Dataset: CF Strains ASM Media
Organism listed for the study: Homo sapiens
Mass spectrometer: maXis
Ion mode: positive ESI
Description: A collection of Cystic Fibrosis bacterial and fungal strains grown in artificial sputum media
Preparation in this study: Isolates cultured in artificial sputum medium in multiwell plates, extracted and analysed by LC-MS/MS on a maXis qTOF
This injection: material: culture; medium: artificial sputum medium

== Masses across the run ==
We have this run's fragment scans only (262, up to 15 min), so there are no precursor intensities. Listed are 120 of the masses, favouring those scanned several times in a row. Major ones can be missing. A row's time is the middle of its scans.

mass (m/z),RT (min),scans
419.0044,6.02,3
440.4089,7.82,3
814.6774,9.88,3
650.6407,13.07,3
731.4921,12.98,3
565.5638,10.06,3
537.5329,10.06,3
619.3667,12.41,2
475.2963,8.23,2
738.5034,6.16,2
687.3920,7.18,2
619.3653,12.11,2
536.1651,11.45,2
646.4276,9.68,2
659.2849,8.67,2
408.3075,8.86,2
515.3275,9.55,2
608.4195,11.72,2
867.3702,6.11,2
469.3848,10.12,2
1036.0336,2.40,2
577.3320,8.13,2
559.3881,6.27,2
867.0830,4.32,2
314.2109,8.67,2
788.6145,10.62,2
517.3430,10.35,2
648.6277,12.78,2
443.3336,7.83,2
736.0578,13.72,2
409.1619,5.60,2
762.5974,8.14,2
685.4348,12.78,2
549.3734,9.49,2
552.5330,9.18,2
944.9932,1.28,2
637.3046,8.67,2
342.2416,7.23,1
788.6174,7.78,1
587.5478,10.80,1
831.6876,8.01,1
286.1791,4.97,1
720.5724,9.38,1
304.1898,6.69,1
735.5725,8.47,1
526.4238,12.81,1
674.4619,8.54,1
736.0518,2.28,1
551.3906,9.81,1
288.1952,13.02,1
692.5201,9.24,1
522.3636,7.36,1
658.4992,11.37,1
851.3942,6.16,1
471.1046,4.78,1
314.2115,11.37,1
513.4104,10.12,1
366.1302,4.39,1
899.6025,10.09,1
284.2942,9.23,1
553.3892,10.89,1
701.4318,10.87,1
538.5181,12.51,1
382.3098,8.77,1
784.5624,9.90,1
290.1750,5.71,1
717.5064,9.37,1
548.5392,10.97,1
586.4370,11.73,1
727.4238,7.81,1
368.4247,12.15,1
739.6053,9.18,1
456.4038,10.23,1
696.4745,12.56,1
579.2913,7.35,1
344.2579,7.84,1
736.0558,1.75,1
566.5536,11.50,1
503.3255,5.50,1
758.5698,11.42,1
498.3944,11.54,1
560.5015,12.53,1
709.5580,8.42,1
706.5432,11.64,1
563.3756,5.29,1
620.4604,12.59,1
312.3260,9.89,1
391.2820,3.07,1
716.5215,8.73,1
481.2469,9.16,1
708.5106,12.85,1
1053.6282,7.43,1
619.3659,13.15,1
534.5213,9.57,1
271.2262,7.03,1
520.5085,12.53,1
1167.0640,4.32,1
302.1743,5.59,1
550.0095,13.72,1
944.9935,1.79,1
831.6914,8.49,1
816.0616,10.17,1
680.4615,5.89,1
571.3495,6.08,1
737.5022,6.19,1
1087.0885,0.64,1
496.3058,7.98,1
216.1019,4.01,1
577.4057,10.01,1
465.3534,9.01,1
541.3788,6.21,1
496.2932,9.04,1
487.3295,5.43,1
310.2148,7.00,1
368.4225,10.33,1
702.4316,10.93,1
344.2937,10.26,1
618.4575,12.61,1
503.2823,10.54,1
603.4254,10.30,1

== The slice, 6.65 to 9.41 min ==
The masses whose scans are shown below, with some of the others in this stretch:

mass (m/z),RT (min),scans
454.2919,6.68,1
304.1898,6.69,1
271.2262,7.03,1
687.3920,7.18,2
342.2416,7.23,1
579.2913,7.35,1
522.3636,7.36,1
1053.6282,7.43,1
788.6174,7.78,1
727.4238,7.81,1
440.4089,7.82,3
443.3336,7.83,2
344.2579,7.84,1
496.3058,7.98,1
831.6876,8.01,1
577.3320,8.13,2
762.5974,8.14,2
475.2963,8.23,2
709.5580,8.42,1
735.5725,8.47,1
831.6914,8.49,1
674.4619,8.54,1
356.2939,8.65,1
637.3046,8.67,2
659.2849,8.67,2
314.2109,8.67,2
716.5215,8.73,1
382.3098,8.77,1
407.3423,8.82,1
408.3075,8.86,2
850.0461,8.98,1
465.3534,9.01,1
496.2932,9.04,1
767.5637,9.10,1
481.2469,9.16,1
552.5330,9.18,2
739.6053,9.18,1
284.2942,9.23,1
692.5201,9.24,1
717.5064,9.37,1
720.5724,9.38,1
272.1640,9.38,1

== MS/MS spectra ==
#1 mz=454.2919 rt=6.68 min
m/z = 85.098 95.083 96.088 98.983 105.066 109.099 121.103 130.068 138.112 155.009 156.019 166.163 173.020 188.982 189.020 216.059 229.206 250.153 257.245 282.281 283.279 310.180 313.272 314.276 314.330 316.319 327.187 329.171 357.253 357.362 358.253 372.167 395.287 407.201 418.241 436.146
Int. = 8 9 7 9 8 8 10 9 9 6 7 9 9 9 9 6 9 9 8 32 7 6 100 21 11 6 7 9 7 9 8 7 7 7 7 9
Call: Lipid: LPE 16:0 (C21H44NO7P, [M+H]+).
Peak formulas, by exact mass: 358.253 C19H37NO3P+; 357.253 C20H38O3P+; 329.171 C13H30O7P+; 316.319 C19H42NO2+; 313.272 C19H37O3+; 310.180 C13H29NO5P+; 282.281 C18H36NO+; 173.020 C3H10O6P+; 155.009 C3H8O5P+; 98.983 H4O4P+

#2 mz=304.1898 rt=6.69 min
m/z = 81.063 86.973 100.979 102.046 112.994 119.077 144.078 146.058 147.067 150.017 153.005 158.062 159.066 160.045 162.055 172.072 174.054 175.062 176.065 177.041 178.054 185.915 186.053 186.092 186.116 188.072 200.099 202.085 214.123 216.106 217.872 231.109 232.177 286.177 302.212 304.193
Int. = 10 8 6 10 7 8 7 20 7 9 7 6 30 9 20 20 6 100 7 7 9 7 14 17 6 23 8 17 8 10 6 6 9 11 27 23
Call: The ion is C18H26NO3+. Confidence 0.93.
Peak formulas, by exact mass: 304.193 C18H26NO3+ precursor; 214.123 C14H16NO+ (loss of C4H10O2); 202.085 C12H12NO2+; 188.072 C11H10NO2+; 186.092 C12H12NO+; 174.054 C10H8NO2+; 162.055 C9H8NO2+; 150.017 C7H4NO3+

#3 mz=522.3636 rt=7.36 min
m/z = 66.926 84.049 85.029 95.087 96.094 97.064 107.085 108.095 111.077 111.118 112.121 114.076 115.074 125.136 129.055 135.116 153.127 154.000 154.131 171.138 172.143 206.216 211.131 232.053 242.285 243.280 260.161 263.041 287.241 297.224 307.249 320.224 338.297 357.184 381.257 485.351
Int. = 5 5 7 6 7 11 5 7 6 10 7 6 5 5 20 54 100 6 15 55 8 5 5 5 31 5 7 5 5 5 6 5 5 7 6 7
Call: The ion is C26H52NO9+. Confidence 1.00. Likely class: Fatty Acyls.
Peak formulas, by exact mass: 307.249 C16H35O5+; 242.285 C16H36N+; 171.138 C10H19O2+; 153.127 C10H17O+; 135.116 C10H15+; 129.055 C6H9O3+; 115.074 C6H11O2+; 111.118 C8H15+; 107.085 C8H11+; 97.064 C6H9O+; 95.087 C7H11+; 85.029 C4H5O2+

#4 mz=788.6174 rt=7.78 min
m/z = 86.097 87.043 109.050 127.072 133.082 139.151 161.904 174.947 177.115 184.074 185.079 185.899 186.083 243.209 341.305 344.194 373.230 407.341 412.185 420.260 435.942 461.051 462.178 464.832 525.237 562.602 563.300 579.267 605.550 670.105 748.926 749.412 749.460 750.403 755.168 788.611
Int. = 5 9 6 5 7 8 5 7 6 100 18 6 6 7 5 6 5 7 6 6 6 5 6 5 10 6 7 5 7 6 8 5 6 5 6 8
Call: [M+H]+ of PC 36:1, C44H86NO8P (rule-based lipid annotation). Sum composition; the individual chains are not resolved.
Peak formulas, by exact mass: 788.611 C44H87NO8P+ precursor; 605.550 C39H73O4+; 341.305 C21H41O3+; 243.209 C18H27+; 184.074 C5H15NO4P+; 109.050 C3H9O4+; 87.043 C4H7O2+; 86.097 C5H12N+

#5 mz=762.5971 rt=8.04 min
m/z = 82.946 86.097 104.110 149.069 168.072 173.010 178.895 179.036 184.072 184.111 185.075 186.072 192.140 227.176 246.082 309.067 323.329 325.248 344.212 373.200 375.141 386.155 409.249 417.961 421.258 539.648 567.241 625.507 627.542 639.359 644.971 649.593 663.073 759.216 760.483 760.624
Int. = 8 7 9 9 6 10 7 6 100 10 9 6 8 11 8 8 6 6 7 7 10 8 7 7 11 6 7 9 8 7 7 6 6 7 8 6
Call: PC 34:0, C42H84NO8P, [M+H]+; phosphatidylcholine by its class-specific fragments. Sum composition; the individual chains are not resolved.
Peak formulas, by exact mass: 649.593 C38H82O5P+; 409.249 C23H38O4P+; 325.248 C16H38O4P+; 323.329 C22H43O+; 184.111 C13H14N+; 184.072 C5H15NO4P+; 86.097 C5H12N+

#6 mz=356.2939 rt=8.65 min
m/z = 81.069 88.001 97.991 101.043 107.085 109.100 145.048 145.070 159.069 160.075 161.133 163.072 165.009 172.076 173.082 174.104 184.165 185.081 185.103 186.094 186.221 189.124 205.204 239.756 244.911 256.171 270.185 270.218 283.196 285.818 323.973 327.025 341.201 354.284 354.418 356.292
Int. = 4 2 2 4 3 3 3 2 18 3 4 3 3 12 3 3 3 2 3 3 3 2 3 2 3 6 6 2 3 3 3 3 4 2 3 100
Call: Tentative composition C24H38NO+. This scan alone may not settle the call.

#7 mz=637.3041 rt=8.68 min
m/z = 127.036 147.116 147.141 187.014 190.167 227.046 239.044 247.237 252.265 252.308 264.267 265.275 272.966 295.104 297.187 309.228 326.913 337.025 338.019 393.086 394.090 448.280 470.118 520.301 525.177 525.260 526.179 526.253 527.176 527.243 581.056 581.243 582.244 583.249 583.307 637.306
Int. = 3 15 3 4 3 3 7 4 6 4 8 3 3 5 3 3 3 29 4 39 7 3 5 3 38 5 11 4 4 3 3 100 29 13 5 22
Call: Tentative composition C33H51O8P2+. Confidence 0.58.
Peak formulas, by exact mass: 637.306 C33H51O8P2+ precursor; 581.243 C29H43O8P2+ (loss of C4H8); 525.177 C25H35O8P2+; 393.086 C15H23O8P2+; 239.044 C4H17O7P2+; 147.116 C11H15+
Possible structures for C33H50O8P2 [M+H]+ (probability): CC(C)(C)c1ccc(OP2(=O)OCC3(CO2)COP(=O)(Oc2ccc(C(C)(C)C)cc2C(C)(C)C)OC3)c(C(C)(C)C)c1: 0.47; not listed: 0.53

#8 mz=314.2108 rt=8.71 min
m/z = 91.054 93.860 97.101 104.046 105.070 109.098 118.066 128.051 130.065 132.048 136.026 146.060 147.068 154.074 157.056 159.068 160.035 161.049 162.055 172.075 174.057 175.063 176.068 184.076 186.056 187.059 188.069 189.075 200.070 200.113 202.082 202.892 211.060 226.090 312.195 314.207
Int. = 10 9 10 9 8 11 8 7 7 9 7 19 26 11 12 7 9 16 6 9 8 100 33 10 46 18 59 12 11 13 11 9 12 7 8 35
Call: C20H28NO2+; most likely C20H27NO2 as [M+H]+. No structure assigned. Confidence 0.84. Likely class: Quinolines and derivatives.
Peak formulas, by exact mass: 200.070 C12H10NO2+; 188.069 C11H10NO2+; 186.056 C11H8NO2+; 184.076 C12H10NO+; 172.075 C11H10NO+; 146.060 C9H8NO+; 130.065 C9H8N+; 128.051 C9H6N+; 118.066 C8H8N+; 105.070 C8H9+; 97.101 C7H13+; 91.054 C7H7+
Possible structures for C20H27NO2 [M+H]+ (probability): CCCCCCCCC=CCc1[nH]c2ccccc2c(=O)c1O (in silico): 0.15; 1-hydroxy-2-[(Z)-undec-4-enyl]quinolin-4-one, CCCCCCC=CCCCc1cc(=O)c2ccccc2n1O: 0.04; not listed: 0.81

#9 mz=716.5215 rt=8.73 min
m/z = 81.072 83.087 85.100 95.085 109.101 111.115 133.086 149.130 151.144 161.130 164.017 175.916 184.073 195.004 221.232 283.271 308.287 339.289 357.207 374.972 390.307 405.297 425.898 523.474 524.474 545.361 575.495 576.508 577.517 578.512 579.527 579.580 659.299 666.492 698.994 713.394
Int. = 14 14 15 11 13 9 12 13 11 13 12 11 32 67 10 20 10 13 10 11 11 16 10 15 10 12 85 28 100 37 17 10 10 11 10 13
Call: Tentative composition C39H75NO8P+. Confidence 0.81. Likely class: Glycerophospholipids.
Peak formulas, by exact mass: 578.512 C36H68NO4+; 577.517 C37H69O4+; 576.508 C33H71NO4P+; 545.361 C29H54O7P+; 523.474 C33H63O4+; 405.297 C25H41O4+; 357.207 C22H29O4+; 339.289 C21H39O3+; 184.073 C5H15NO4P+; 109.101 C8H13+; 95.085 C7H11+; 85.100 C6H13+

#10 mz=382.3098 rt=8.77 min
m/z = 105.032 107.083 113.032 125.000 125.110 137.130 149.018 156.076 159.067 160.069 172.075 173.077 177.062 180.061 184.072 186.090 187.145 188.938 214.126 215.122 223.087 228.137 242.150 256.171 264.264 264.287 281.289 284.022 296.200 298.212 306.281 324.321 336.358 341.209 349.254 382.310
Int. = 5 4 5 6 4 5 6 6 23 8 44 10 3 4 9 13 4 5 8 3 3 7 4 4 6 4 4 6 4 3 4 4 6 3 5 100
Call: The ion is C26H40NO+.

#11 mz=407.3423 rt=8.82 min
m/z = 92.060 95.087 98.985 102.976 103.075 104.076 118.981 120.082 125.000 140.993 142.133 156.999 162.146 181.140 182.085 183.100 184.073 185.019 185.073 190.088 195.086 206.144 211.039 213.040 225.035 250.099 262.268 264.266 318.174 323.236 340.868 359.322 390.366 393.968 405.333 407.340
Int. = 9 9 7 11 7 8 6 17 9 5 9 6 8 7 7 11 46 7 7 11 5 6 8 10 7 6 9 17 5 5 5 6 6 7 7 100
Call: Small ions: 142.133 C7H16N3+, 120.082 C8H10N+, 95.087 C7H11+.

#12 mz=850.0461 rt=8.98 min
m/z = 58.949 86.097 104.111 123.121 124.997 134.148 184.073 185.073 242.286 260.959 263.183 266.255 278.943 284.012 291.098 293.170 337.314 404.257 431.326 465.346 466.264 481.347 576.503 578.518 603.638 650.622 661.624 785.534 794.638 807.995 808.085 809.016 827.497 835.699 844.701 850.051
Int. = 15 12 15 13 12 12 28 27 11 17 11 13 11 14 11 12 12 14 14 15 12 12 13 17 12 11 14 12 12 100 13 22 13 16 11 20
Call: Losses from the precursor: C3H6 to 807.995. Small ions: 86.097 C5H12N+.

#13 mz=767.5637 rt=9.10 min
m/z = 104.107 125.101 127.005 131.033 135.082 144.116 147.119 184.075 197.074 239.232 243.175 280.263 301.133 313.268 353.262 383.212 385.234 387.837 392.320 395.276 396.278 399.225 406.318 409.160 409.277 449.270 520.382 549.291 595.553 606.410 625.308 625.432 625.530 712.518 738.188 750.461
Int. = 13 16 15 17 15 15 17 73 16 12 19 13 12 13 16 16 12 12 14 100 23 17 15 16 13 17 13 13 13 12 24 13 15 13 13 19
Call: Small ions: 104.107 C5H14NO+.

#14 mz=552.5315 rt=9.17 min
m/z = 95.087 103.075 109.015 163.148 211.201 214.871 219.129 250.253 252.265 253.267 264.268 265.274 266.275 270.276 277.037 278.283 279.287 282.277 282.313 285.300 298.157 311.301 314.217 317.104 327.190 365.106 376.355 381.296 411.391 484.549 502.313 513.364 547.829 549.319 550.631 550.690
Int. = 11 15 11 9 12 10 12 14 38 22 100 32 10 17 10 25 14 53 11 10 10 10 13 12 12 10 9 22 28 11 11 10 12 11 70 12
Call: Likely the lipid Cer 35:1;O2 (C35H69NO3, [M+H]+). Much of the strong signal is not assigned to this ion.

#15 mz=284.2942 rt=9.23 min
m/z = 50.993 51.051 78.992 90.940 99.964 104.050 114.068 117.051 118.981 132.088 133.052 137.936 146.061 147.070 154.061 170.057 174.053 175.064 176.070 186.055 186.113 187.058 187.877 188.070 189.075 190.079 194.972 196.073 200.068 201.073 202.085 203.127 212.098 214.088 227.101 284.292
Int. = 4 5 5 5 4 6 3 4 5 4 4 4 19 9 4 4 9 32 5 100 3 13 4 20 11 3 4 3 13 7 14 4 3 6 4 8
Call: Tentative composition C18H38NO+. This scan alone may not settle the call. Much of the strong signal is not assigned to this ion.

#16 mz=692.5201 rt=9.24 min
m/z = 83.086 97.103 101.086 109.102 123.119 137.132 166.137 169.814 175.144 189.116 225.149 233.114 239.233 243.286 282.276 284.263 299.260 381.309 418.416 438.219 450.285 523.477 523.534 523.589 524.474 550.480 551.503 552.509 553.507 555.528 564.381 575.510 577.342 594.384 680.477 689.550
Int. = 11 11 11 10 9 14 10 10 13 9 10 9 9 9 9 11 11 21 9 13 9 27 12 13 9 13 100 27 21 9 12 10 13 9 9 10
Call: Level 3: PE 32:0 | C37H74NO8P | [M+H]+. Sum composition; the individual chains are not resolved.
Peak formulas, by exact mass: 551.503 C35H67O4+; 550.480 C34H64NO4+; 299.260 C18H35O3+; 225.149 C13H21O3+; 137.132 C10H17+; 109.102 C8H13+; 83.086 C6H11+

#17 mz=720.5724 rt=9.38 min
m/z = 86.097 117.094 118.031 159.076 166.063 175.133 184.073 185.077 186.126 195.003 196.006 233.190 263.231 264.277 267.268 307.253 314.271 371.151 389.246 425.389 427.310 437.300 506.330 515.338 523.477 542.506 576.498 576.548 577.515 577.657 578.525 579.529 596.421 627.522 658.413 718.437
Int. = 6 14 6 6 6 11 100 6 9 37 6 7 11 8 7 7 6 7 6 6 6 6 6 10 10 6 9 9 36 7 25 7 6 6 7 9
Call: Small ions: 86.097 C5H12N+.

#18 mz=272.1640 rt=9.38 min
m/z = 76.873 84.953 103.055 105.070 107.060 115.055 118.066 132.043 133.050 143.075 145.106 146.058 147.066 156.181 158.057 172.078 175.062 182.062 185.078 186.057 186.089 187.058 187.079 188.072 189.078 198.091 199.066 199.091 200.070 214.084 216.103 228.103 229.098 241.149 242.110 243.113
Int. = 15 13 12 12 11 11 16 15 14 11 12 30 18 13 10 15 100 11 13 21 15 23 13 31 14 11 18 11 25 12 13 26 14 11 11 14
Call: C17H22NO2+; most likely C17H21NO2 as [M+H]+. No structure assigned. Much of the strong signal is not assigned to this ion.

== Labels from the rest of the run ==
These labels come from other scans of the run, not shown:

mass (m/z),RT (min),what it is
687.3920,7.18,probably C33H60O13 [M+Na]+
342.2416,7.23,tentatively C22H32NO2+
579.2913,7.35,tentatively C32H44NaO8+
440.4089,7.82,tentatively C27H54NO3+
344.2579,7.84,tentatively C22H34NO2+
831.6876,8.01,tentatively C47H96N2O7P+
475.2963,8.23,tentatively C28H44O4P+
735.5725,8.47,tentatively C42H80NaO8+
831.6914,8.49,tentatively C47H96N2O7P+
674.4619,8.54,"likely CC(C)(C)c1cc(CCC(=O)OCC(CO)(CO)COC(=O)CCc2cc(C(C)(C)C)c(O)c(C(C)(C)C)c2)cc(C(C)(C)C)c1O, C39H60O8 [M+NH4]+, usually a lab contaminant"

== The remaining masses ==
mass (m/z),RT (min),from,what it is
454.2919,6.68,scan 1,"LPE 16:0, C21H44NO7P [M+H]+"
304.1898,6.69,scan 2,C18H26NO3+
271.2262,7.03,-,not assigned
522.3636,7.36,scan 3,C26H52NO9+
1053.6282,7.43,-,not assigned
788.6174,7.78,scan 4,"PC 36:1, C44H86NO8P [M+H]+"
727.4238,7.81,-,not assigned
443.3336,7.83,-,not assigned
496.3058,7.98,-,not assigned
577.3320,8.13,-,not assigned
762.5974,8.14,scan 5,"PC 34:0, C42H84NO8P [M+H]+"
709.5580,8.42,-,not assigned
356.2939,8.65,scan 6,tentatively C24H38NO+
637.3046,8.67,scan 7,tentatively C33H51O8P2+
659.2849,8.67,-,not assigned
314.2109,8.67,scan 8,probably C20H27NO2 [M+H]+
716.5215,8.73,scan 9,tentatively C39H75NO8P+
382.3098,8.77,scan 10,probably C26H40NO+
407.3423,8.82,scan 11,not assigned
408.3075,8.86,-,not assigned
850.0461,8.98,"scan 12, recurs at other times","not assigned (perhaps background, or a peak's tail)"
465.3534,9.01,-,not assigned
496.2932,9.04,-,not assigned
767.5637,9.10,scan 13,not assigned
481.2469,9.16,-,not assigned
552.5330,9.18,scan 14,"likely Cer 35:1;O2, C35H69NO3 [M+H]+ (the spectrum may be mixed)"
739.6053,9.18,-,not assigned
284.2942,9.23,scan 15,tentatively C18H38NO+ (the spectrum may be mixed)
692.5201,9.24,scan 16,"PE 32:0, C37H74NO8P [M+H]+"
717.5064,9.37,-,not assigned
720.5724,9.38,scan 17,not assigned
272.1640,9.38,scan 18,probably C17H21NO2 [M+H]+ (the spectrum may be mixed)